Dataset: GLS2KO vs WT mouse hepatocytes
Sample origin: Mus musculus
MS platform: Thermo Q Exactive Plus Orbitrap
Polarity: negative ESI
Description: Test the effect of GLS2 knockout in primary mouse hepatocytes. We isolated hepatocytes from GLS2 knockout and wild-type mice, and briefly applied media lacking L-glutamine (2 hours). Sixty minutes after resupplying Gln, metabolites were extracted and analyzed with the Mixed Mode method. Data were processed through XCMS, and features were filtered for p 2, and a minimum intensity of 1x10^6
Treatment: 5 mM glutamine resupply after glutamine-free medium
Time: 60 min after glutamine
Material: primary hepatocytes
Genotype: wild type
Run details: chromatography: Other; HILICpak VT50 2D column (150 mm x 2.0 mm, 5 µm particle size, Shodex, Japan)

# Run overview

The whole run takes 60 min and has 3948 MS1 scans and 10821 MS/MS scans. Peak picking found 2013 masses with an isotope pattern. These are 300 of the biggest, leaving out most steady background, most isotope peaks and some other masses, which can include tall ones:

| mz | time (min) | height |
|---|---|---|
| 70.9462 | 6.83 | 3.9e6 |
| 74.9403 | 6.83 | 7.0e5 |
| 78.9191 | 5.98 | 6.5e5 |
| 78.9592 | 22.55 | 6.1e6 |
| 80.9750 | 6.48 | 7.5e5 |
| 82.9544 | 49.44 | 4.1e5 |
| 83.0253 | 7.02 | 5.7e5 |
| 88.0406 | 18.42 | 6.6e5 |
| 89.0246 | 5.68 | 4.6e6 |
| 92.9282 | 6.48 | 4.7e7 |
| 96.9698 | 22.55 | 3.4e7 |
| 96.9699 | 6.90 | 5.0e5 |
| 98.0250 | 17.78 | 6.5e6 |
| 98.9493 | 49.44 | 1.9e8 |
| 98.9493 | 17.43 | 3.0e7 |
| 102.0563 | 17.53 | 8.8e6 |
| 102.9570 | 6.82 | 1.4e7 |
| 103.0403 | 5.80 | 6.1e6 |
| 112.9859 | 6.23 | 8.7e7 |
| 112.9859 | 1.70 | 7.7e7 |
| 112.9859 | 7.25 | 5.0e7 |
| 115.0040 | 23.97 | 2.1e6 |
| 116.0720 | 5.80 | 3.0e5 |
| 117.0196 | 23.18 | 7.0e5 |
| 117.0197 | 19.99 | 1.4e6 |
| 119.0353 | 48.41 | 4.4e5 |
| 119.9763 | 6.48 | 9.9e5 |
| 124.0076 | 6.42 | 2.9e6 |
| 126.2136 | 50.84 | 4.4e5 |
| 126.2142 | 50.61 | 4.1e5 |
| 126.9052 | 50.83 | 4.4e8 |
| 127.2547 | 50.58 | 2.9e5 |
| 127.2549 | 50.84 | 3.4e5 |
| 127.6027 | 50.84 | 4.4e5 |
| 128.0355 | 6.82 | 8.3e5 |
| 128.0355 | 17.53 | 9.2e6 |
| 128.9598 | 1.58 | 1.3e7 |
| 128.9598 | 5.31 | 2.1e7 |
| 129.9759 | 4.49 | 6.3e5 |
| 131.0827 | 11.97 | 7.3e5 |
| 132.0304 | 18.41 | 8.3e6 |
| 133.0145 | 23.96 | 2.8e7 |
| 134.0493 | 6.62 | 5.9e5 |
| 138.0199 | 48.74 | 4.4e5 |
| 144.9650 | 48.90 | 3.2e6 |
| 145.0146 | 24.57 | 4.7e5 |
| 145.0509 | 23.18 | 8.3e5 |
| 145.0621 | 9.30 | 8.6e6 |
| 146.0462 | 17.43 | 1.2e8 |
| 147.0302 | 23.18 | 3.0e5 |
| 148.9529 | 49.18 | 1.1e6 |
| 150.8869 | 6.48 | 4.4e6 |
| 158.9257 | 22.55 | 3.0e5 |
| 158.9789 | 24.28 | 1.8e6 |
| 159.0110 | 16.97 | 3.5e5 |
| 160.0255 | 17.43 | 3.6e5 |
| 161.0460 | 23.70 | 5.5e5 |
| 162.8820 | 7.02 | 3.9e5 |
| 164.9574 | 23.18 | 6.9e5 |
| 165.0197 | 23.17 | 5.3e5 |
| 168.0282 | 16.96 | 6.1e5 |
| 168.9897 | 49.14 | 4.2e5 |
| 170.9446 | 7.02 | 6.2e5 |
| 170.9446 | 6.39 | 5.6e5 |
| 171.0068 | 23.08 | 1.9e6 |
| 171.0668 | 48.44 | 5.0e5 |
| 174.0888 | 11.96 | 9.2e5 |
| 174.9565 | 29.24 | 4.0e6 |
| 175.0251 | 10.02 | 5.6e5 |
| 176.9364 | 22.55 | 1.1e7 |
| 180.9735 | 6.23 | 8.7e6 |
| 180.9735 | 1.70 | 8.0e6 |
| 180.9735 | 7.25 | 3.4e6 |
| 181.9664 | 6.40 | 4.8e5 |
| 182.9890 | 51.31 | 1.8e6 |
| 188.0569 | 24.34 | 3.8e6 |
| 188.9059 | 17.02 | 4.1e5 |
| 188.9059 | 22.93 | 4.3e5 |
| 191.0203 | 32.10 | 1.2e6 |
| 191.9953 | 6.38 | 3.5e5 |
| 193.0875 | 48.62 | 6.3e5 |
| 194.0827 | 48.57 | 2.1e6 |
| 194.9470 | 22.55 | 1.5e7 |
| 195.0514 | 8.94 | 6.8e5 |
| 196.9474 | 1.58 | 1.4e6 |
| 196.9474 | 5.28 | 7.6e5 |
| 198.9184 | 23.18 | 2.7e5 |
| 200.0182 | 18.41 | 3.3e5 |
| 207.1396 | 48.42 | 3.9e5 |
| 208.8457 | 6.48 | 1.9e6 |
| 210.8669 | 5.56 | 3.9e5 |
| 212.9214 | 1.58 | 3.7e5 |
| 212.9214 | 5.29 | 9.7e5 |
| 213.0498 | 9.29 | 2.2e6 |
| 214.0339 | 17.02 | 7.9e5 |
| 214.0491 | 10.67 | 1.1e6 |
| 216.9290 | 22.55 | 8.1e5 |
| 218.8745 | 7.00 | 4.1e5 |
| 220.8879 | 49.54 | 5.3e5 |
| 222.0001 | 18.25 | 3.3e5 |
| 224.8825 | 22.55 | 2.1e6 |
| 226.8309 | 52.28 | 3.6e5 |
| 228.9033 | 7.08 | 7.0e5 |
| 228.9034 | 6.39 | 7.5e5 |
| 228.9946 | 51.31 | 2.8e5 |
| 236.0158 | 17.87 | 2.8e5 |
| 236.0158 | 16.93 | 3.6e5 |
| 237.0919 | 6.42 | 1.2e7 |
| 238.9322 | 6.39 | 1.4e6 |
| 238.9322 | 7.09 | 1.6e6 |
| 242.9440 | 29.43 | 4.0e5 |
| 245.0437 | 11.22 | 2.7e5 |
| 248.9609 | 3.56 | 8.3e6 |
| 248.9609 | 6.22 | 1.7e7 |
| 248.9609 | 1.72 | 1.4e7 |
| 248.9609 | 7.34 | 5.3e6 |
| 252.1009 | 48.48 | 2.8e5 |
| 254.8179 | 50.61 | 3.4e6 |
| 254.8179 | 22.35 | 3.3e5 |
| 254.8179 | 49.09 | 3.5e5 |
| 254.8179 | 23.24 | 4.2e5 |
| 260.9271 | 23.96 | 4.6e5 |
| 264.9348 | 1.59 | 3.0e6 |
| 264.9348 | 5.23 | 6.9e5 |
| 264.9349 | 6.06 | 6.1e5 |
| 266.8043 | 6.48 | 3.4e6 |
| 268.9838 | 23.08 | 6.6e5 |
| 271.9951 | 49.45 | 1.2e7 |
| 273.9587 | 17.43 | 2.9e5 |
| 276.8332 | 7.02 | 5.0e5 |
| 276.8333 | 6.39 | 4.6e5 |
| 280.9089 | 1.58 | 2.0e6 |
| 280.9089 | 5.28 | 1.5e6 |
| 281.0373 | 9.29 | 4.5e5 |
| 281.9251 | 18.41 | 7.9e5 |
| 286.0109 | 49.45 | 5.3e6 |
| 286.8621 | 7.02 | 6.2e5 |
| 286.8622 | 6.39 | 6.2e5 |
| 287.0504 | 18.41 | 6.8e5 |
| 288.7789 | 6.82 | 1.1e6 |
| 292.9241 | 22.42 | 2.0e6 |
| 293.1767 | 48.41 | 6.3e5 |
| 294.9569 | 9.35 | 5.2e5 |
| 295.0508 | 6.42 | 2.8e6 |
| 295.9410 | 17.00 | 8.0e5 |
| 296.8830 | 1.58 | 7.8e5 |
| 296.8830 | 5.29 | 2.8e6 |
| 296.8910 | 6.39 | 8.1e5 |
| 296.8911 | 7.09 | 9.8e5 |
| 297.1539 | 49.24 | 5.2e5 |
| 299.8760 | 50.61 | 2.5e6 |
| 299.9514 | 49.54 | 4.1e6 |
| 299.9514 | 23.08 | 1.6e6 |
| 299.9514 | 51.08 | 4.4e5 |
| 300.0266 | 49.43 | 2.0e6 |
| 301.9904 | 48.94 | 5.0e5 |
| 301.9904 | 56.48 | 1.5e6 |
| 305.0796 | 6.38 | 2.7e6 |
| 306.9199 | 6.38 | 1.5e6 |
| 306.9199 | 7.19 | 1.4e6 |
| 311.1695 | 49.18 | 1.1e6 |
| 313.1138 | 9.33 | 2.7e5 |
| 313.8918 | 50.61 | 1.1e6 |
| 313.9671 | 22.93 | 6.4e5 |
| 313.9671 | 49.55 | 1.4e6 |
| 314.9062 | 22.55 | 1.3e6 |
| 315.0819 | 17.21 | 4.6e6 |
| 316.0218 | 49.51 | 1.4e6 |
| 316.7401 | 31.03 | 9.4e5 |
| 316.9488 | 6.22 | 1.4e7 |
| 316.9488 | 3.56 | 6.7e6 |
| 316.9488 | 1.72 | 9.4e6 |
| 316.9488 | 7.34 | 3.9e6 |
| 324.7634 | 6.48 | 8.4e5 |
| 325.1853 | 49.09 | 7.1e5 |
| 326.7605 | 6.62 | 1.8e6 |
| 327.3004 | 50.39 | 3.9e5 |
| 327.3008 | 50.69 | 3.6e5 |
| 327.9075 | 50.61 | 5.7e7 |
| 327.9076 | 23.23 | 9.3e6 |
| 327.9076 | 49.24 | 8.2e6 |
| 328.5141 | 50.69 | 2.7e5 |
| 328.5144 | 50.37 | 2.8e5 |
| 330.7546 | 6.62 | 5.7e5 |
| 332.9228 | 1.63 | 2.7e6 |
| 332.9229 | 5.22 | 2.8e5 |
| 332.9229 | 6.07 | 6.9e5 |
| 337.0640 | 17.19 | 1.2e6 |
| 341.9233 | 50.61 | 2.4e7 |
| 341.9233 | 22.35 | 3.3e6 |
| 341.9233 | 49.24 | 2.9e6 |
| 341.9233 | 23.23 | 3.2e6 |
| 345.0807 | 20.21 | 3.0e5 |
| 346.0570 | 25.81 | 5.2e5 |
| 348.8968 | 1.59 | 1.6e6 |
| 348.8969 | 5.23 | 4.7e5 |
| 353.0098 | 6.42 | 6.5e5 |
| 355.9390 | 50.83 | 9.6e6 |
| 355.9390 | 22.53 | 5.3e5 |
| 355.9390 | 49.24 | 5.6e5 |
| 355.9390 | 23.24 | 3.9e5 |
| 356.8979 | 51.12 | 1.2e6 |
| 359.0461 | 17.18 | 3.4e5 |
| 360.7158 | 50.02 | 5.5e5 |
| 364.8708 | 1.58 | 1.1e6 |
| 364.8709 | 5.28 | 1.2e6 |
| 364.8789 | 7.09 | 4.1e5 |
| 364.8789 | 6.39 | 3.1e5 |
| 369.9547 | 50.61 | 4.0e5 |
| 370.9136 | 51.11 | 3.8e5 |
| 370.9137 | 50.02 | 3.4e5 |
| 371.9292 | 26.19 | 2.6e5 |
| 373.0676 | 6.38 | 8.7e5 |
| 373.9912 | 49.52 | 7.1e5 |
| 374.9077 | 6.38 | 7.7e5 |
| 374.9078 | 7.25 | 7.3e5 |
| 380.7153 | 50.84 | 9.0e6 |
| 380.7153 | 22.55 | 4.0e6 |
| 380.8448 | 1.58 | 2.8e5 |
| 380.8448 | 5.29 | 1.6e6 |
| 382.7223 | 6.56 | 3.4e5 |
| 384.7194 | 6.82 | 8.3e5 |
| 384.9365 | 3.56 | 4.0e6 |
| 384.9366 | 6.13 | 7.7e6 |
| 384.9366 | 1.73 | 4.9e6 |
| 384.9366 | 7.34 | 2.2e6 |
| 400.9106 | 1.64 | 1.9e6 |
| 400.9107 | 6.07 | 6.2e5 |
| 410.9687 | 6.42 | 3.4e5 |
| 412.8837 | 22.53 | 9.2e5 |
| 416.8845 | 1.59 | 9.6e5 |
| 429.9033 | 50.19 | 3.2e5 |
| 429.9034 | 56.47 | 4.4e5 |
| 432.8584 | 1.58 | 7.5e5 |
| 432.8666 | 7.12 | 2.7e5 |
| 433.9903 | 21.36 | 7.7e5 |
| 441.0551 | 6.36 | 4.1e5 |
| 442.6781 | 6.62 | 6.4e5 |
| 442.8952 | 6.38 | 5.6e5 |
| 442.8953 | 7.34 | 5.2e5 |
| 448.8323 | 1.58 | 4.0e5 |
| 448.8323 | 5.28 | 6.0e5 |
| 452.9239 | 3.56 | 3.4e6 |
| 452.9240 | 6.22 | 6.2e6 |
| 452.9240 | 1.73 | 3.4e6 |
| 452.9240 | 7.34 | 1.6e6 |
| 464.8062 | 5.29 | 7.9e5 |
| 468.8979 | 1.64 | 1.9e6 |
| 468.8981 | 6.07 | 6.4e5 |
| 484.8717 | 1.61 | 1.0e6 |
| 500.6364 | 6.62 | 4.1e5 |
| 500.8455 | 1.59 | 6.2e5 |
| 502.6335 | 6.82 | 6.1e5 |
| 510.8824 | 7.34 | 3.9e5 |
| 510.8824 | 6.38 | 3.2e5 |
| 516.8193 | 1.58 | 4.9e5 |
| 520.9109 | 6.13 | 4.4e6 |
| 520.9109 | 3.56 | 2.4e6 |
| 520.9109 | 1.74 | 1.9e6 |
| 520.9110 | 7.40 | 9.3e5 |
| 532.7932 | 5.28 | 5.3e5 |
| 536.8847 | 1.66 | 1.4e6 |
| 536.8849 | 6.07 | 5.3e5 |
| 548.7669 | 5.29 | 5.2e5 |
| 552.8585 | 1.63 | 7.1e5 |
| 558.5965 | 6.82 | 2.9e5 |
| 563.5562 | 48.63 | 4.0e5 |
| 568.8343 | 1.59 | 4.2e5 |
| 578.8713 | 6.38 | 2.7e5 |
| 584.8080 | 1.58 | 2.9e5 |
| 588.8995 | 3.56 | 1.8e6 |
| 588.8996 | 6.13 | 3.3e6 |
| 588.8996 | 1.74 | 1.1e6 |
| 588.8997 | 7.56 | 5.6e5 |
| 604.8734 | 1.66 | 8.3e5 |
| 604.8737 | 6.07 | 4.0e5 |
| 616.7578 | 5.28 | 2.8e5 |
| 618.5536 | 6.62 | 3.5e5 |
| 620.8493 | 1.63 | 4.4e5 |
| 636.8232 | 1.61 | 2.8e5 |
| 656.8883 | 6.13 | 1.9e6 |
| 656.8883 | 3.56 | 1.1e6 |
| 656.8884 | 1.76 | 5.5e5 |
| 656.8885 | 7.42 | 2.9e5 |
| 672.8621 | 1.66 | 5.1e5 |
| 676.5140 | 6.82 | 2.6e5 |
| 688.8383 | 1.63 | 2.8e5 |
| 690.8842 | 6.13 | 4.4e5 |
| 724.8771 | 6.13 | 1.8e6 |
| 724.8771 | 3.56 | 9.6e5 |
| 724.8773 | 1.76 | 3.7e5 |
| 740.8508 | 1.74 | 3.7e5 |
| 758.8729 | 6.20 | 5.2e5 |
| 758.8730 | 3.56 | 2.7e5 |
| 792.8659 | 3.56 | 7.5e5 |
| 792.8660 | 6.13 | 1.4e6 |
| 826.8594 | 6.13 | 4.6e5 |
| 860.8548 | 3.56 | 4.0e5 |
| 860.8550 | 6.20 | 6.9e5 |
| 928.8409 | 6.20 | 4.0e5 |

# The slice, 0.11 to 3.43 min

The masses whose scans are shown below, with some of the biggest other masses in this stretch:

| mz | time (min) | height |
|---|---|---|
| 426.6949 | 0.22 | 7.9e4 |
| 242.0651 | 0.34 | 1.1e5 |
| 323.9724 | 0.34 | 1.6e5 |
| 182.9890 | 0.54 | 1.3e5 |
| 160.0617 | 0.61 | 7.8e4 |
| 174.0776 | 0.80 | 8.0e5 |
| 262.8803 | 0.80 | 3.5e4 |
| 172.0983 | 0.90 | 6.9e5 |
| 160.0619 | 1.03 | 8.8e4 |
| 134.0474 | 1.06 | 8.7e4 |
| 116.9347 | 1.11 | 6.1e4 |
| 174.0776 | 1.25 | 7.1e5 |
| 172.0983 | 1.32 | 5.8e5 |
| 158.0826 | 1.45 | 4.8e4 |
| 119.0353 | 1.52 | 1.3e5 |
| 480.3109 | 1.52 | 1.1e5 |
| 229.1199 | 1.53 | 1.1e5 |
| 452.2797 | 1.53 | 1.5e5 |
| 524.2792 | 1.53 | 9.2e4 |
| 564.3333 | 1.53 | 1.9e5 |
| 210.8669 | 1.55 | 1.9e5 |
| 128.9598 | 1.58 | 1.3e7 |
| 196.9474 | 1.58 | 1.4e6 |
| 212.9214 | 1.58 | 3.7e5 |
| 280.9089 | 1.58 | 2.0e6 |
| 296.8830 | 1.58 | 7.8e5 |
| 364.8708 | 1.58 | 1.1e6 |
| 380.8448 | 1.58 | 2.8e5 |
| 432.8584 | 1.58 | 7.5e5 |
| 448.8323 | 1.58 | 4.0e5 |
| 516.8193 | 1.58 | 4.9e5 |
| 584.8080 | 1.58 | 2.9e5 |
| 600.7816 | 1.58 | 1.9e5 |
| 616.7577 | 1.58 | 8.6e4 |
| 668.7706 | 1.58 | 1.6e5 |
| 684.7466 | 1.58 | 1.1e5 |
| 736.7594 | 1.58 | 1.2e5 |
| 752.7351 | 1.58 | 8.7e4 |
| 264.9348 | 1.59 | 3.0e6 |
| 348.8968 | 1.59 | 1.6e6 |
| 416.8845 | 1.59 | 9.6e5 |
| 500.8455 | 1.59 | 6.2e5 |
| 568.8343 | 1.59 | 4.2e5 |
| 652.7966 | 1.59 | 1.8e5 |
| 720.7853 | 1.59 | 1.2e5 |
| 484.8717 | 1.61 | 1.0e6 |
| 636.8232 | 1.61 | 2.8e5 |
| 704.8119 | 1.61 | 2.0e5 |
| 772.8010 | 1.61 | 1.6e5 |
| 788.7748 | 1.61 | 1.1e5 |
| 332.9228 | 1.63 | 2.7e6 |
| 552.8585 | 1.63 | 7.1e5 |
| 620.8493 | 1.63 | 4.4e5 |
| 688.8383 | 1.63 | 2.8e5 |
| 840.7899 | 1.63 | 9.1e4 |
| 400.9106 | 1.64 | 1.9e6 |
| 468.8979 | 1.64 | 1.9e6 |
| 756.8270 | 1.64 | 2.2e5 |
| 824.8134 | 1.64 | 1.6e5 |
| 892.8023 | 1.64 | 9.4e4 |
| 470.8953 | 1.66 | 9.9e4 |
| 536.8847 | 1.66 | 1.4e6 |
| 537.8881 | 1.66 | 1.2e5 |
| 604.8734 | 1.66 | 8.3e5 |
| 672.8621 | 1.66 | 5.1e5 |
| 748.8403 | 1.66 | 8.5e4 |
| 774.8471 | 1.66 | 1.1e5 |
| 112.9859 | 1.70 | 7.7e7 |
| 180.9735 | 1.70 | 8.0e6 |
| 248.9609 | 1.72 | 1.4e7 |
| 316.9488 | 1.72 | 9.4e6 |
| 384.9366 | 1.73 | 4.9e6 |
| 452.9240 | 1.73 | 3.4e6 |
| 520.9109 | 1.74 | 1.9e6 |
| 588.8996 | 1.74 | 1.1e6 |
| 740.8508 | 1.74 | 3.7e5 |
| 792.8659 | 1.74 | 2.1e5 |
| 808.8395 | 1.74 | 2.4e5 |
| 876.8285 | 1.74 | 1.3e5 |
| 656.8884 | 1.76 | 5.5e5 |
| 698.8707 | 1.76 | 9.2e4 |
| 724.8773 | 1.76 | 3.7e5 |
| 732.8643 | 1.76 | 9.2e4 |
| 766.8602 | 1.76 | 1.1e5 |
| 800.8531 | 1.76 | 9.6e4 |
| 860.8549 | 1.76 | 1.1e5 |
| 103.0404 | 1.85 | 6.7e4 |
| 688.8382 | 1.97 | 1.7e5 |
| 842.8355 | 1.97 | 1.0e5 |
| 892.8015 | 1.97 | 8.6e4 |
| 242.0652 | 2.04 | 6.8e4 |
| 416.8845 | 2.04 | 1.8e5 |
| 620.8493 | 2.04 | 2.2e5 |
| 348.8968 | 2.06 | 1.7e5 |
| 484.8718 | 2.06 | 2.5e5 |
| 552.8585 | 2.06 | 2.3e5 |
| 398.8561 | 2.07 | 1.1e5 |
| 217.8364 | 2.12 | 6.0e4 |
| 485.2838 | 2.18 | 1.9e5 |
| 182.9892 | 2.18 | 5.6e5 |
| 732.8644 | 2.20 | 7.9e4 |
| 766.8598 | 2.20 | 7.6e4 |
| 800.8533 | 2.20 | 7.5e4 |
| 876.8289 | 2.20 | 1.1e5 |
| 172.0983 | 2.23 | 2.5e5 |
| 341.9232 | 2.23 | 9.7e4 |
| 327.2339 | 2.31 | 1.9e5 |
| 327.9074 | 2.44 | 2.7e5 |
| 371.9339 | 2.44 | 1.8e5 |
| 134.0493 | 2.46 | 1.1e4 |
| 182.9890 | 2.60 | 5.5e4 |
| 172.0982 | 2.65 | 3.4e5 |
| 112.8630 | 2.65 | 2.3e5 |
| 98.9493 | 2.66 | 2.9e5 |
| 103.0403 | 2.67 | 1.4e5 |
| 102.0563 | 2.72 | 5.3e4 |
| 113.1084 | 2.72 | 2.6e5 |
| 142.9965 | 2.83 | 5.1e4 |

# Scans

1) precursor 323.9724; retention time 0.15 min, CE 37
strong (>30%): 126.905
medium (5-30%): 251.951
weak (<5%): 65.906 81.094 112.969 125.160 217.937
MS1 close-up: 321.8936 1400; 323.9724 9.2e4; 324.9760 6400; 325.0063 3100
Likely inorganic or metal-containing ion. Estimated probability 0.65.

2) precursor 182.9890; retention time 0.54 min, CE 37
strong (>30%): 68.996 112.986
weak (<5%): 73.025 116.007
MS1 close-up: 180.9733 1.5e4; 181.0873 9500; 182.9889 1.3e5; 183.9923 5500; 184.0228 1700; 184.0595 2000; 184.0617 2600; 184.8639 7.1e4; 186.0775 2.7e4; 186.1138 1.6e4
Ion formula C3HF6O2-; adduct and structure open. Estimated probability 0.99.
Fragment ions: 112.986 C2F3O2- loss of CHF3; 68.996 CF3- loss of C2HF3O2

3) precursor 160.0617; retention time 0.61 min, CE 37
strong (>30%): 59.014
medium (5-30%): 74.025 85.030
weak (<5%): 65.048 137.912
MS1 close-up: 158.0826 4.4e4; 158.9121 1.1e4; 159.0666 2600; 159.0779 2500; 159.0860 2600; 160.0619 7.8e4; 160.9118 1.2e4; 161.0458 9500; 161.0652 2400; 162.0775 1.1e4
Ion formula C6H10NO4-; adduct and structure open. Estimated probability 1.00.
Fragment ions: 85.030 C4H5O2- loss of C2H5NO2; 74.025 C2H4NO2- loss of C4H6O2; 59.014 C2H3O2- loss of C4H7NO2

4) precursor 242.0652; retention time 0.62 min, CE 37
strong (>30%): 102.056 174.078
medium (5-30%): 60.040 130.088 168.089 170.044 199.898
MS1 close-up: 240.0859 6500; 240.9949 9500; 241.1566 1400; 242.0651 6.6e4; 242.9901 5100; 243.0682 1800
C8H13NNaO6-; most likely C7H13NO4 as [M-H+HCOONa]-. No structure assigned. This ion alone may not settle the call. Estimated probability 0.92.
Fragment ions: 174.078 C7H12NO4- loss of CHNaO2; 170.044 C5H9NNaO4- loss of C3H4O2; 130.088 C6H12NO2- loss of C2HNaO4; 102.056 C4H8NO2- loss of C4H5NaO4

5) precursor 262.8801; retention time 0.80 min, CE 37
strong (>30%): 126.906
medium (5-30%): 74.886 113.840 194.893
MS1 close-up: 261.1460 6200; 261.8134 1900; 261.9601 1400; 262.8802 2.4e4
Likely inorganic or metal-containing ion. Estimated probability 0.65.

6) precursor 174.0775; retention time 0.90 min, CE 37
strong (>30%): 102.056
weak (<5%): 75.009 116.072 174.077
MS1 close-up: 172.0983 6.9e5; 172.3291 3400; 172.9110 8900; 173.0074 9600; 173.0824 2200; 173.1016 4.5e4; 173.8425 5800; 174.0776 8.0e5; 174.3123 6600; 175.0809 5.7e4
C7H12NO4-; most likely C7H13NO4 as [M-H]-. No structure assigned. Estimated probability 0.98.
Fragment ions: 174.077 C7H12NO4- precursor; 102.056 C4H8NO2- loss of C3H4O2; 75.009 C2H3O3- loss of C5H9NO

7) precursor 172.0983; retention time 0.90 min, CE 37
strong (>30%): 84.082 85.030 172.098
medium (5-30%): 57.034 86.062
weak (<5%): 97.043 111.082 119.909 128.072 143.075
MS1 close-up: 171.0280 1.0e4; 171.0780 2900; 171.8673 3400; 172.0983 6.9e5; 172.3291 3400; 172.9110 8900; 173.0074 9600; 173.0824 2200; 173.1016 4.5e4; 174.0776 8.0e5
C8H14NO3-; most likely C8H15NO3 as [M-H]-. No structure assigned. Estimated probability 0.98.
Candidates for C8H15NO3 [M-H]-, with the chance of each: CC(C)(C(=O)O)N1CCOCC1: 0.33; none of these: 0.67
Fragment ions: 172.098 C8H14NO3- precursor; 86.062 C4H8NO- loss of C4H6O2; 85.030 C4H5O2- loss of C4H9NO; 84.082 C5H10N- loss of C3H4O3; 57.034 C3H5O- loss of C5H9NO2

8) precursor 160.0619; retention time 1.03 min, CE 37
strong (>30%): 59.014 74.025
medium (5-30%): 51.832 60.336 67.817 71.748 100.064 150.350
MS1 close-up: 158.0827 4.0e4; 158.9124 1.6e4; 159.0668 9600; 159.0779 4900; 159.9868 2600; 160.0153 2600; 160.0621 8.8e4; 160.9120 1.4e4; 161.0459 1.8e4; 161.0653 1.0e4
Ion formula C6H10NO4-; adduct and structure open. Estimated probability 0.98.
Fragment ions: 74.025 C2H4NO2- loss of C4H6O2; 59.014 C2H3O2- loss of C4H7NO2

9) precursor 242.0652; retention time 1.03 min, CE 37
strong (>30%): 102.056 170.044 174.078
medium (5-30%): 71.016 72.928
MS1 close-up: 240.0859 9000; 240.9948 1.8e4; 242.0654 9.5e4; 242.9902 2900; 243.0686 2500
C8H13NNaO6-; most likely C7H13NO4 as [M-H+HCOONa]-. No structure assigned. This ion alone may not settle the call. Estimated probability 0.92.
Fragment ions: 174.078 C7H12NO4- loss of CHNaO2; 170.044 C5H9NNaO4- loss of C3H4O2; 102.056 C4H8NO2- loss of C4H5NaO4

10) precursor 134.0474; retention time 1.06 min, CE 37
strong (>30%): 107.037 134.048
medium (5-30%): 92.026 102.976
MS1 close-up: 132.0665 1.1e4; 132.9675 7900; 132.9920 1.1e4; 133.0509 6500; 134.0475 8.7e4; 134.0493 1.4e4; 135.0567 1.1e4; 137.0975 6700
Ion formula C5H4N5-; adduct and structure open. Estimated probability 1.00.
Fragment ions: 134.048 C5H4N5- precursor; 107.037 C4H3N4- loss of HCN; 92.026 C4H2N3- loss of CH2N2

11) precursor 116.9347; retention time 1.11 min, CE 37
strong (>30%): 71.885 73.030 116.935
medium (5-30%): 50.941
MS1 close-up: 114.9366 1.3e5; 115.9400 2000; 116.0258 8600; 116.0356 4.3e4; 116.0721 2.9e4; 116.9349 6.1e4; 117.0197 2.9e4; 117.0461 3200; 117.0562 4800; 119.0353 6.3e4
Best ion formula, uncertain: C3H2Br-.

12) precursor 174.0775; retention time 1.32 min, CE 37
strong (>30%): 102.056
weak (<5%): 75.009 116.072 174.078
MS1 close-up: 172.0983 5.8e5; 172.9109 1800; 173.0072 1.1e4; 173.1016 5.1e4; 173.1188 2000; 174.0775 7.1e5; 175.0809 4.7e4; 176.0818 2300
C7H12NO4-; most likely C7H13NO4 as [M-H]-. No structure assigned. Estimated probability 0.98.
Fragment ions: 174.078 C7H12NO4- precursor; 102.056 C4H8NO2- loss of C3H4O2; 75.009 C2H3O3- loss of C5H9NO

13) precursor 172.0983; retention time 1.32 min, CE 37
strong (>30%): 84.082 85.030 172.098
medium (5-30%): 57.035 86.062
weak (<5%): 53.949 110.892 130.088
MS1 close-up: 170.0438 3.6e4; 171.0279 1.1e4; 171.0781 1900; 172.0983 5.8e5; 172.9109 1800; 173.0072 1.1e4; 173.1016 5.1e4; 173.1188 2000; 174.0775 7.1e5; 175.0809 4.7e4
C8H14NO3-; most likely C8H15NO3 as [M-H]-. No structure assigned. Estimated probability 0.99.
Candidates for C8H15NO3 [M-H]-, with the chance of each: CC(C)(C(=O)O)N1CCOCC1: 0.33; none of these: 0.67
Fragment ions: 172.098 C8H14NO3- precursor; 86.062 C4H8NO- loss of C4H6O2; 85.030 C4H5O2- loss of C4H9NO; 84.082 C5H10N- loss of C3H4O3; 57.035 C3H5O- loss of C5H9NO2

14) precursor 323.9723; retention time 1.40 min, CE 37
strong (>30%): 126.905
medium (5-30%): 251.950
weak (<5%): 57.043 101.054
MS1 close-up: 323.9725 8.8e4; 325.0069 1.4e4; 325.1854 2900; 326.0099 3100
Likely inorganic or metal-containing ion. Estimated probability 0.65.

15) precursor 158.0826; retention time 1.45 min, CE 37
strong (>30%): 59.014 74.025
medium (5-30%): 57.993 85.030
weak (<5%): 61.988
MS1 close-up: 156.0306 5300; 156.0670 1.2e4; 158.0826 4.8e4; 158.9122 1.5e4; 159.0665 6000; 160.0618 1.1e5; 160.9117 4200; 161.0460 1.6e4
C7H12NO3-; most likely C7H13NO3 as [M-H]-. No structure assigned. Estimated probability 0.99.
Fragment ions: 85.030 C4H5O2- loss of C3H7NO; 74.025 C2H4NO2- loss of C5H8O; 59.014 C2H3O2- loss of C5H9NO; 57.993 CNO2- loss of C6H12O

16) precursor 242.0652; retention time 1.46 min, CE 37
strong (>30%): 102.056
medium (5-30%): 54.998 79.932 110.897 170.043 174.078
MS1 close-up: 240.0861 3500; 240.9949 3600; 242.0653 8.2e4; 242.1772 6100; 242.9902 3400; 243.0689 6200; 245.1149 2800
C8H13NNaO6-; most likely C7H13NO4 as [M-H+HCOONa]-. No structure assigned. This ion alone may not settle the call. Estimated probability 0.92.
Fragment ions: 174.078 C7H12NO4- loss of CHNaO2; 170.043 C5H9NNaO4- loss of C3H4O2; 102.056 C4H8NO2- loss of C4H5NaO4

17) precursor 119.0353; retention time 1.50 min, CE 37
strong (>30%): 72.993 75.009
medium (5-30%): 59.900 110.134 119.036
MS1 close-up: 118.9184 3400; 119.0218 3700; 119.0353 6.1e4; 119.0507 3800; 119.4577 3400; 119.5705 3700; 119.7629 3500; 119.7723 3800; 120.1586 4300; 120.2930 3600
Ion formula C4H7O4-; adduct and structure open. Estimated probability 1.00.
Fragment ions: 119.036 C4H7O4- precursor; 75.009 C2H3O3- loss of C2H4O; 72.993 C2HO3- loss of C2H6O

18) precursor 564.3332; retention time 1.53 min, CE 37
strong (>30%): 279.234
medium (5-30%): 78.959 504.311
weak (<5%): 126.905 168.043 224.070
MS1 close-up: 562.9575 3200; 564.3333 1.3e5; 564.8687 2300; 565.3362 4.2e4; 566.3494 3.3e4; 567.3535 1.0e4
lysophosphatidylcholine; LPC 18:2; C26H50NO7P; [M+HCOO]-.
Fragment ions: 504.311 C25H47NO7P- loss of C2H4O2; 279.234 C18H31O2-; 224.070 C7H15NO5P-; 78.959 O3P-

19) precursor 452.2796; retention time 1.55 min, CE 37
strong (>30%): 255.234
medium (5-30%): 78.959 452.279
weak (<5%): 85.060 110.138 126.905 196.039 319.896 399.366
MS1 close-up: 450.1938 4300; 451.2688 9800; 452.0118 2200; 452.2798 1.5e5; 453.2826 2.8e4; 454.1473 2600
Fragments are those of a lysophosphatidylethanolamine. Mass fits LPE 16:0, C21H44NO7P, as [M-H]-.
Fragment ions: 452.279 C21H43NO7P- precursor; 255.234 C16H31O2- loss of C5H12NO5P; 196.039 C5H11NO5P-; 78.959 O3P-

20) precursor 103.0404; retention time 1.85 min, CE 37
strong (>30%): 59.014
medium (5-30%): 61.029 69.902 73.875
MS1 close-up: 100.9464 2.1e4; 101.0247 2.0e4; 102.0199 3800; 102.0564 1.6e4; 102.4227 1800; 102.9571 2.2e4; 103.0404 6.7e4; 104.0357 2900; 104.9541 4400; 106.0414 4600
Ion formula C4H7O3-; adduct and structure open. Estimated probability 1.00.
Fragment ions: 61.029 C2H5O2- loss of C2H2O; 59.014 C2H3O2- loss of C2H4O

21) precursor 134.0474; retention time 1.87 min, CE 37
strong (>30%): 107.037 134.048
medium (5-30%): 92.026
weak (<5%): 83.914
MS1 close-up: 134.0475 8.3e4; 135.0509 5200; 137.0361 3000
Ion formula C5H4N5-; adduct and structure open. Estimated probability 1.00.
Fragment ions: 134.048 C5H4N5- precursor; 107.037 C4H3N4- loss of HCN; 92.026 C4H2N3- loss of CH2N2

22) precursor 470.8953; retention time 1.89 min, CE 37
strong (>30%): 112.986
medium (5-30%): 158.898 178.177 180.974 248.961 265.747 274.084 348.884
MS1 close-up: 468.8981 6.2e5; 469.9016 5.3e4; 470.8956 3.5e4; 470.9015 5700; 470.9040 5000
Likely inorganic or metal-containing ion. Estimated probability 0.65.

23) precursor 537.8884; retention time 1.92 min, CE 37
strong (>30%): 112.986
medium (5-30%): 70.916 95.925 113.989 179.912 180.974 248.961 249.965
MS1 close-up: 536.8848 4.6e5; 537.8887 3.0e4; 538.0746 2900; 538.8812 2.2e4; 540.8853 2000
Likely inorganic or metal-containing ion. Estimated probability 0.65.

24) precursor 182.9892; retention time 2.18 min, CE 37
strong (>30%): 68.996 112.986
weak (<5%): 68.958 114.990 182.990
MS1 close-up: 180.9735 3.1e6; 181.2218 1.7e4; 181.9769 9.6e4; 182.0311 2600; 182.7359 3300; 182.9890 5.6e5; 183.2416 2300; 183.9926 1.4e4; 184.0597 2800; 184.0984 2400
Ion formula C3HF6O2-; adduct and structure open. Estimated probability 0.99. Class: Organooxygen compounds.
Fragment ions: 182.990 C3HF6O2- precursor; 112.986 C2F3O2- loss of CHF3; 68.996 CF3- loss of C2HF3O2

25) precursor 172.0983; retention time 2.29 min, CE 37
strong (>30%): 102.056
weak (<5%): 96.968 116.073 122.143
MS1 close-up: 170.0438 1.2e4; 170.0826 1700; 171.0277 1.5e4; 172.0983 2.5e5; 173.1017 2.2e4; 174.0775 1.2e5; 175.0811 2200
C8H14NO3-; most likely C8H15NO3 as [M-H]-. No structure assigned. Estimated probability 0.90.
Fragment ions: 102.056 C4H8NO2- loss of C4H6O

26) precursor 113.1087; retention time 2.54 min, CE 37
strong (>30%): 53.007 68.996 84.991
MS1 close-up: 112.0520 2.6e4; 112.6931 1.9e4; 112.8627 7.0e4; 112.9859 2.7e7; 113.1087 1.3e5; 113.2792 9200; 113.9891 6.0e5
Best ion formula, uncertain: C6H13N2-. Some main peaks are unassigned, so the spectrum may be mixed. The spectrum may be mixed.

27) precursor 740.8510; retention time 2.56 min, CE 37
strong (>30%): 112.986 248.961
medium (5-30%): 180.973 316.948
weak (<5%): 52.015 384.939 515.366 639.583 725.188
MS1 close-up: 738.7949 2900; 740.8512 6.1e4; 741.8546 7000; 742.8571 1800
Likely salt cluster ion: C11H11O22Na9K-. Estimated probability 0.82.

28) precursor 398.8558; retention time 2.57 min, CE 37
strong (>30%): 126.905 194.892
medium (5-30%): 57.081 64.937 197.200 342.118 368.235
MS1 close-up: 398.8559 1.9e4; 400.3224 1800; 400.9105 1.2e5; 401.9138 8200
Likely inorganic or metal-containing ion. Estimated probability 0.65.

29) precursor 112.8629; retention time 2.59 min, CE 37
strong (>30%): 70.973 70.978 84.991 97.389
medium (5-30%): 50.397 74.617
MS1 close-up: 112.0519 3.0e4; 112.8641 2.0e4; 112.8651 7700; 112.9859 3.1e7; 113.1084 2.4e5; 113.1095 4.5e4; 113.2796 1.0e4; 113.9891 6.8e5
Likely inorganic or metal-containing ion. Estimated probability 0.80. The spectrum may be mixed.

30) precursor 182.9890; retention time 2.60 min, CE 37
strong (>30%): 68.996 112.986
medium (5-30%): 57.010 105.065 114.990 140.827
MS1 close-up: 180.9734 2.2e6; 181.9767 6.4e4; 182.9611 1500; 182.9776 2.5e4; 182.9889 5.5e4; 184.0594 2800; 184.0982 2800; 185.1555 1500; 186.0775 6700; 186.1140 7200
Ion formula C3HF6O2-; adduct and structure open. Estimated probability 0.99. Class: Organooxygen compounds.
Fragment ions: 112.986 C2F3O2- loss of CHF3; 68.996 CF3- loss of C2HF3O2

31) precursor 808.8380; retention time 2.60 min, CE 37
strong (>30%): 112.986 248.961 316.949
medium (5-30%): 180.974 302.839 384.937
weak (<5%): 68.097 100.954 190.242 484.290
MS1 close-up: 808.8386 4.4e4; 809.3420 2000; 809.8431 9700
Likely salt cluster ion: C12H12O24Na10K-. Estimated probability 0.84.

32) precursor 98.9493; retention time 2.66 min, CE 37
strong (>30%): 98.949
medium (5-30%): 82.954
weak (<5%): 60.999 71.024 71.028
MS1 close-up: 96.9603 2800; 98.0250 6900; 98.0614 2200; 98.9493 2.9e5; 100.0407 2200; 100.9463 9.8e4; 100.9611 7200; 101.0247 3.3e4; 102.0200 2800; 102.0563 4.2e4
Likely inorganic or metal-containing ion. A better scan would help confirm this. Estimated probability 0.71.

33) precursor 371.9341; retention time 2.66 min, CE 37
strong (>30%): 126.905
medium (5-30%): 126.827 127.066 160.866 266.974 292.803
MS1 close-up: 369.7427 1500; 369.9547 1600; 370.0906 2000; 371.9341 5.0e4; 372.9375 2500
Likely inorganic or metal-containing ion. Estimated probability 0.65.

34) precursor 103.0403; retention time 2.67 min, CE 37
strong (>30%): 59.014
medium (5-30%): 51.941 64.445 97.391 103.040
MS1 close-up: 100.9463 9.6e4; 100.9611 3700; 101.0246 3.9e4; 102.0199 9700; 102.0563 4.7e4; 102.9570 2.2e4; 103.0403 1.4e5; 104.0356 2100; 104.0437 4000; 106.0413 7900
Ion formula C4H7O3-; adduct and structure open. A better scan would help confirm this. Estimated probability 0.98.
Fragment ions: 103.040 C4H7O3- precursor; 59.014 C2H3O2- loss of C2H4O

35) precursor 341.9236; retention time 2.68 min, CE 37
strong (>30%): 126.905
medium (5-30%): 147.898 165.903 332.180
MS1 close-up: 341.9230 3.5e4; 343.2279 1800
Likely inorganic or metal-containing ion. Estimated probability 0.65.

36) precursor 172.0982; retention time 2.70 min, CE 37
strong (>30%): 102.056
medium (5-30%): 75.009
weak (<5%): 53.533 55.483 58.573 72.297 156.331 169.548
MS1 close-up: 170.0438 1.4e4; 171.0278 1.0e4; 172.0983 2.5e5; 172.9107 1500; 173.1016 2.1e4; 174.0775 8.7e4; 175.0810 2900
C8H14NO3-; most likely C8H15NO3 as [M-H]-. No structure assigned. Estimated probability 0.98.
Fragment ions: 102.056 C4H8NO2- loss of C4H6O; 75.009 C2H3O3- loss of C6H11N

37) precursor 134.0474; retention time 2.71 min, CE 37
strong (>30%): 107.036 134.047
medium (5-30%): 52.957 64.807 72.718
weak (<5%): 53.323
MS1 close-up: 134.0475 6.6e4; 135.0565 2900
Ion formula C5H4N5-; adduct and structure open. Estimated probability 1.00.
Fragment ions: 134.047 C5H4N5- precursor; 107.036 C4H3N4- loss of HCN

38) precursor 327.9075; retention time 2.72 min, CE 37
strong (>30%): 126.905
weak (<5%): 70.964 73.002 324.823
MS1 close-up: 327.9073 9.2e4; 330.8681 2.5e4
Likely inorganic or metal-containing ion. Estimated probability 0.65.

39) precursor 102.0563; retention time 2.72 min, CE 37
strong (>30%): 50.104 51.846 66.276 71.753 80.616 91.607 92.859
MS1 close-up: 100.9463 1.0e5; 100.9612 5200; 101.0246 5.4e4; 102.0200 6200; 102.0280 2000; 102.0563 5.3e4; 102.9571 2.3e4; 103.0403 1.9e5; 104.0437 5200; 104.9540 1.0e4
Ion formula C4H8NO2-; adduct and structure open. Possibly formed in the source. Some main peaks are unassigned, so the spectrum may be mixed.

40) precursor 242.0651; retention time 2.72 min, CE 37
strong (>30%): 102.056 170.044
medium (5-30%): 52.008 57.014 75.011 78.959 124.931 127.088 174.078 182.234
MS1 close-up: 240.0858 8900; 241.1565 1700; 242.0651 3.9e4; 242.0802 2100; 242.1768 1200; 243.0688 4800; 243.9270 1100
C8H13NNaO6-; most likely C7H13NO4 as [M-H+HCOONa]-. No structure assigned. This ion alone may not settle the call. Estimated probability 0.92.
Fragment ions: 174.078 C7H12NO4- loss of CHNaO2; 170.044 C5H9NNaO4- loss of C3H4O2; 102.056 C4H8NO2- loss of C4H5NaO4

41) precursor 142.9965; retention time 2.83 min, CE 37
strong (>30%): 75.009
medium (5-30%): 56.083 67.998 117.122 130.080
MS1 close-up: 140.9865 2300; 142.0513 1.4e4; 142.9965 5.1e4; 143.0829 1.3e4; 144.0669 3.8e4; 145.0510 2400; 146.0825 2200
Best ion formula, uncertain: C3H4NaO5-. This ion alone may not settle the call. Estimated probability 0.54.
Fragment ions: 75.009 C2H3O3- loss of CHNaO2

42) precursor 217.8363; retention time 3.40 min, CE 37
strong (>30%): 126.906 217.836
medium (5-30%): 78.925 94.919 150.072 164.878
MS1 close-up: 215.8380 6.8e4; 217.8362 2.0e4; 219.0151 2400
Likely inorganic or metal-containing ion. Estimated probability 0.65.

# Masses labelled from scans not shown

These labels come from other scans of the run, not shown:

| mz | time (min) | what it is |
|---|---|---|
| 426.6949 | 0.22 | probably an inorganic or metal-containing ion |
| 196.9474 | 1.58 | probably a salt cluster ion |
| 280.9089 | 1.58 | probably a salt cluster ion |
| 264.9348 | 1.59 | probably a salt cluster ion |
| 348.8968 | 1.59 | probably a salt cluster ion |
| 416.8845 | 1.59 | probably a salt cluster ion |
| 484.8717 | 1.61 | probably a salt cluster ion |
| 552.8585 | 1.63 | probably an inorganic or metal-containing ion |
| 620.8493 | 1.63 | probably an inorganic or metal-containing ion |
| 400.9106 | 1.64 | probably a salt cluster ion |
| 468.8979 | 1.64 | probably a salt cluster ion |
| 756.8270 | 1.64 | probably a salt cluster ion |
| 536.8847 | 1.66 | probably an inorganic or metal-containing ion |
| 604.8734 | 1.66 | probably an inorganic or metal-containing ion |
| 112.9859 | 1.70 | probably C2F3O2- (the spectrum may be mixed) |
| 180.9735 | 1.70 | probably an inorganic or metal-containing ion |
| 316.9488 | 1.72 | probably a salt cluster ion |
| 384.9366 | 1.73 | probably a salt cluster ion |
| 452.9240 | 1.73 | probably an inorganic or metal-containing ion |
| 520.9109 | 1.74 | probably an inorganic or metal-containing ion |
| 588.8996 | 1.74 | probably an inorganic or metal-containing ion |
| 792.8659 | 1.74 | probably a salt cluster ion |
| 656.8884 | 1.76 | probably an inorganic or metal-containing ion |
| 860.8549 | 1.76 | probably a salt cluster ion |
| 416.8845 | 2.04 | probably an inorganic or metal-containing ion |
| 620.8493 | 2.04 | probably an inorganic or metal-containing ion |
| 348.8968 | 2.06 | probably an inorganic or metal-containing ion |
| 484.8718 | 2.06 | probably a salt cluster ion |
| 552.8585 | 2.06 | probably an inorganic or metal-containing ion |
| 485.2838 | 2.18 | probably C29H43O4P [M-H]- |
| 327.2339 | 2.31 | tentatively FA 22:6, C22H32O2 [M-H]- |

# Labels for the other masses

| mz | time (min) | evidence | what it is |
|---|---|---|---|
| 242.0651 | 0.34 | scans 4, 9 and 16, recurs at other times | probably C7H13NO4 [M-H+HCOONa]- (perhaps background, or a peak's tail) |
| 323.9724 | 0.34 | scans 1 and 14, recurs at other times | probably an inorganic or metal-containing ion (perhaps background, or a peak's tail) |
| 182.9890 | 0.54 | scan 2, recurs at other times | C3HF6O2- (perhaps background, or a peak's tail) |
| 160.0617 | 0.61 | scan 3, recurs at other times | C6H10NO4- (perhaps background, or a peak's tail) |
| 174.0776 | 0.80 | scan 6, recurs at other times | probably C7H13NO4 [M-H]- (perhaps background, or a peak's tail) |
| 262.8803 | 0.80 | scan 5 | probably an inorganic or metal-containing ion |
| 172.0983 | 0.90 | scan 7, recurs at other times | probably C8H15NO3 [M-H]- (perhaps background, or a peak's tail) |
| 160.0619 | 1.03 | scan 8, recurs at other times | C6H10NO4- (perhaps background, or a peak's tail) |
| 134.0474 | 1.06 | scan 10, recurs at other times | C5H4N5- (perhaps background, or a peak's tail) |
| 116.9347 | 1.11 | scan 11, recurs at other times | tentatively C3H2Br- (perhaps background, or a peak's tail) |
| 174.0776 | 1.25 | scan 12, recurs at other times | probably C7H13NO4 [M-H]- (perhaps background, or a peak's tail) |
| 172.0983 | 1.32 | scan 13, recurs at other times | probably C8H15NO3 [M-H]- (perhaps background, or a peak's tail) |
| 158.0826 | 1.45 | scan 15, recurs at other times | probably C7H13NO3 [M-H]- (perhaps background, or a peak's tail) |
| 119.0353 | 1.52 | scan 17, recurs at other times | C4H7O4- (perhaps background, or a peak's tail) |
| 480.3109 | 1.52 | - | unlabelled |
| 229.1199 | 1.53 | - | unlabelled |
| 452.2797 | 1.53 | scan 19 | LPE 16:0, C21H44NO7P [M-H]- |
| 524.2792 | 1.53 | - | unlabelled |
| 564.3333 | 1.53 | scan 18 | LPC 18:2, C26H50NO7P [M+HCOO]- |
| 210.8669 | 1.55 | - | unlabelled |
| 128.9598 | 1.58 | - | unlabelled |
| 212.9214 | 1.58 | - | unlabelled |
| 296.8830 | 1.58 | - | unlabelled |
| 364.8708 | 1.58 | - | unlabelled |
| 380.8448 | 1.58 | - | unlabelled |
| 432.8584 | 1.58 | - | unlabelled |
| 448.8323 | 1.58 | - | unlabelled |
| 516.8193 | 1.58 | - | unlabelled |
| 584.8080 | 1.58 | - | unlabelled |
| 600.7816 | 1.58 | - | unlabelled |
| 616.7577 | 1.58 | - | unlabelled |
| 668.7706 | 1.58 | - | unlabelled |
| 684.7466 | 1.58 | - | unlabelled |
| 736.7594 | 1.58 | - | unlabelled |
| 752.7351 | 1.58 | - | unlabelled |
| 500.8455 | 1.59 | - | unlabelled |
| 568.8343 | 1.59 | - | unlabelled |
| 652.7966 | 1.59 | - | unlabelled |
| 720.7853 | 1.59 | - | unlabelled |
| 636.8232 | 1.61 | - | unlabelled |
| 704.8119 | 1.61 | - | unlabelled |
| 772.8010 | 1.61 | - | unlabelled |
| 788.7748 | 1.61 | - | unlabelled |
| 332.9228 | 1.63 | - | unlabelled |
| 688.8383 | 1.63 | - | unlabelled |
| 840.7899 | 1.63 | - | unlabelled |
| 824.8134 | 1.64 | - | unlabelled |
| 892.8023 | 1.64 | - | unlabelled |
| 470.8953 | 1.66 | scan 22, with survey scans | probably an isotope peak of 468.8979 |
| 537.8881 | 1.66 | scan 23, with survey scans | probably an isotope peak of 536.8847 |
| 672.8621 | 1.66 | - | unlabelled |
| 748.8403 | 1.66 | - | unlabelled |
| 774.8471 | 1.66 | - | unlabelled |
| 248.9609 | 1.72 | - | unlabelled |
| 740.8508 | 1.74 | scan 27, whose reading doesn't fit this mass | unlabelled |
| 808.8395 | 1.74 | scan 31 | probably a salt cluster ion |
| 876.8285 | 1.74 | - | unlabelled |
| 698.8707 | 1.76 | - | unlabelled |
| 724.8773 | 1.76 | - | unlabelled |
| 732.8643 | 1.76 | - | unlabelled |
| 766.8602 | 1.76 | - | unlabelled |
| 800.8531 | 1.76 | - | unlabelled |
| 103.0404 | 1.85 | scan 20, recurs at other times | C4H7O3- (perhaps background, or a peak's tail) |
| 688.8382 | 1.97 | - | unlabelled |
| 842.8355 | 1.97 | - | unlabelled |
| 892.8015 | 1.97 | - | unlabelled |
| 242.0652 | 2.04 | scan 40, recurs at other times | probably C7H13NO4 [M-H+HCOONa]- (perhaps background, or a peak's tail) |
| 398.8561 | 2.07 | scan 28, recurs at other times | probably an inorganic or metal-containing ion (perhaps background, or a peak's tail) |
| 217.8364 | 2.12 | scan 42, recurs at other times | probably an inorganic or metal-containing ion (perhaps background, or a peak's tail) |
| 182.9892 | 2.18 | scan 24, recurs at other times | C3HF6O2- (perhaps background, or a peak's tail) |
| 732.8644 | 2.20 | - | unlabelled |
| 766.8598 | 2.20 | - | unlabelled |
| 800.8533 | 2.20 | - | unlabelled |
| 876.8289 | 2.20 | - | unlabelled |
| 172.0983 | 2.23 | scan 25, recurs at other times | probably C8H15NO3 [M-H]- (perhaps background, or a peak's tail) |
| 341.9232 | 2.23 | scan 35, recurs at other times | probably an inorganic or metal-containing ion (perhaps background, or a peak's tail) |
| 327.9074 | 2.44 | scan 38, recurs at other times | probably an inorganic or metal-containing ion (perhaps background, or a peak's tail) |
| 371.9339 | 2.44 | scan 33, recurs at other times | probably an inorganic or metal-containing ion (perhaps background, or a peak's tail) |
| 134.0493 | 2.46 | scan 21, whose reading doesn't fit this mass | unlabelled |
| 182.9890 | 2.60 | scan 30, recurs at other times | C3HF6O2- (perhaps background, or a peak's tail) |
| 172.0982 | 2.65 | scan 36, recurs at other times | probably C8H15NO3 [M-H]- (perhaps background, or a peak's tail) |
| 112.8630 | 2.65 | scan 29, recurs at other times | probably an inorganic or metal-containing ion (perhaps background, or a peak's tail) |
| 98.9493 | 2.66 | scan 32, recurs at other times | probably an inorganic or metal-containing ion (perhaps background, or a peak's tail) |
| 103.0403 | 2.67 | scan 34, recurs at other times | probably C4H7O3- (perhaps background, or a peak's tail) |
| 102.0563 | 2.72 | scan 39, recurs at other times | probably C4H8NO2- (the spectrum may be mixed) (perhaps background, or a peak's tail) |
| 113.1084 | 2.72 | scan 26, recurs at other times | tentatively C6H13N2- (the spectrum may be mixed) (perhaps background, or a peak's tail) |
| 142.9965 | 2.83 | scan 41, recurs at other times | tentatively C3H4NaO5- (perhaps background, or a peak's tail) |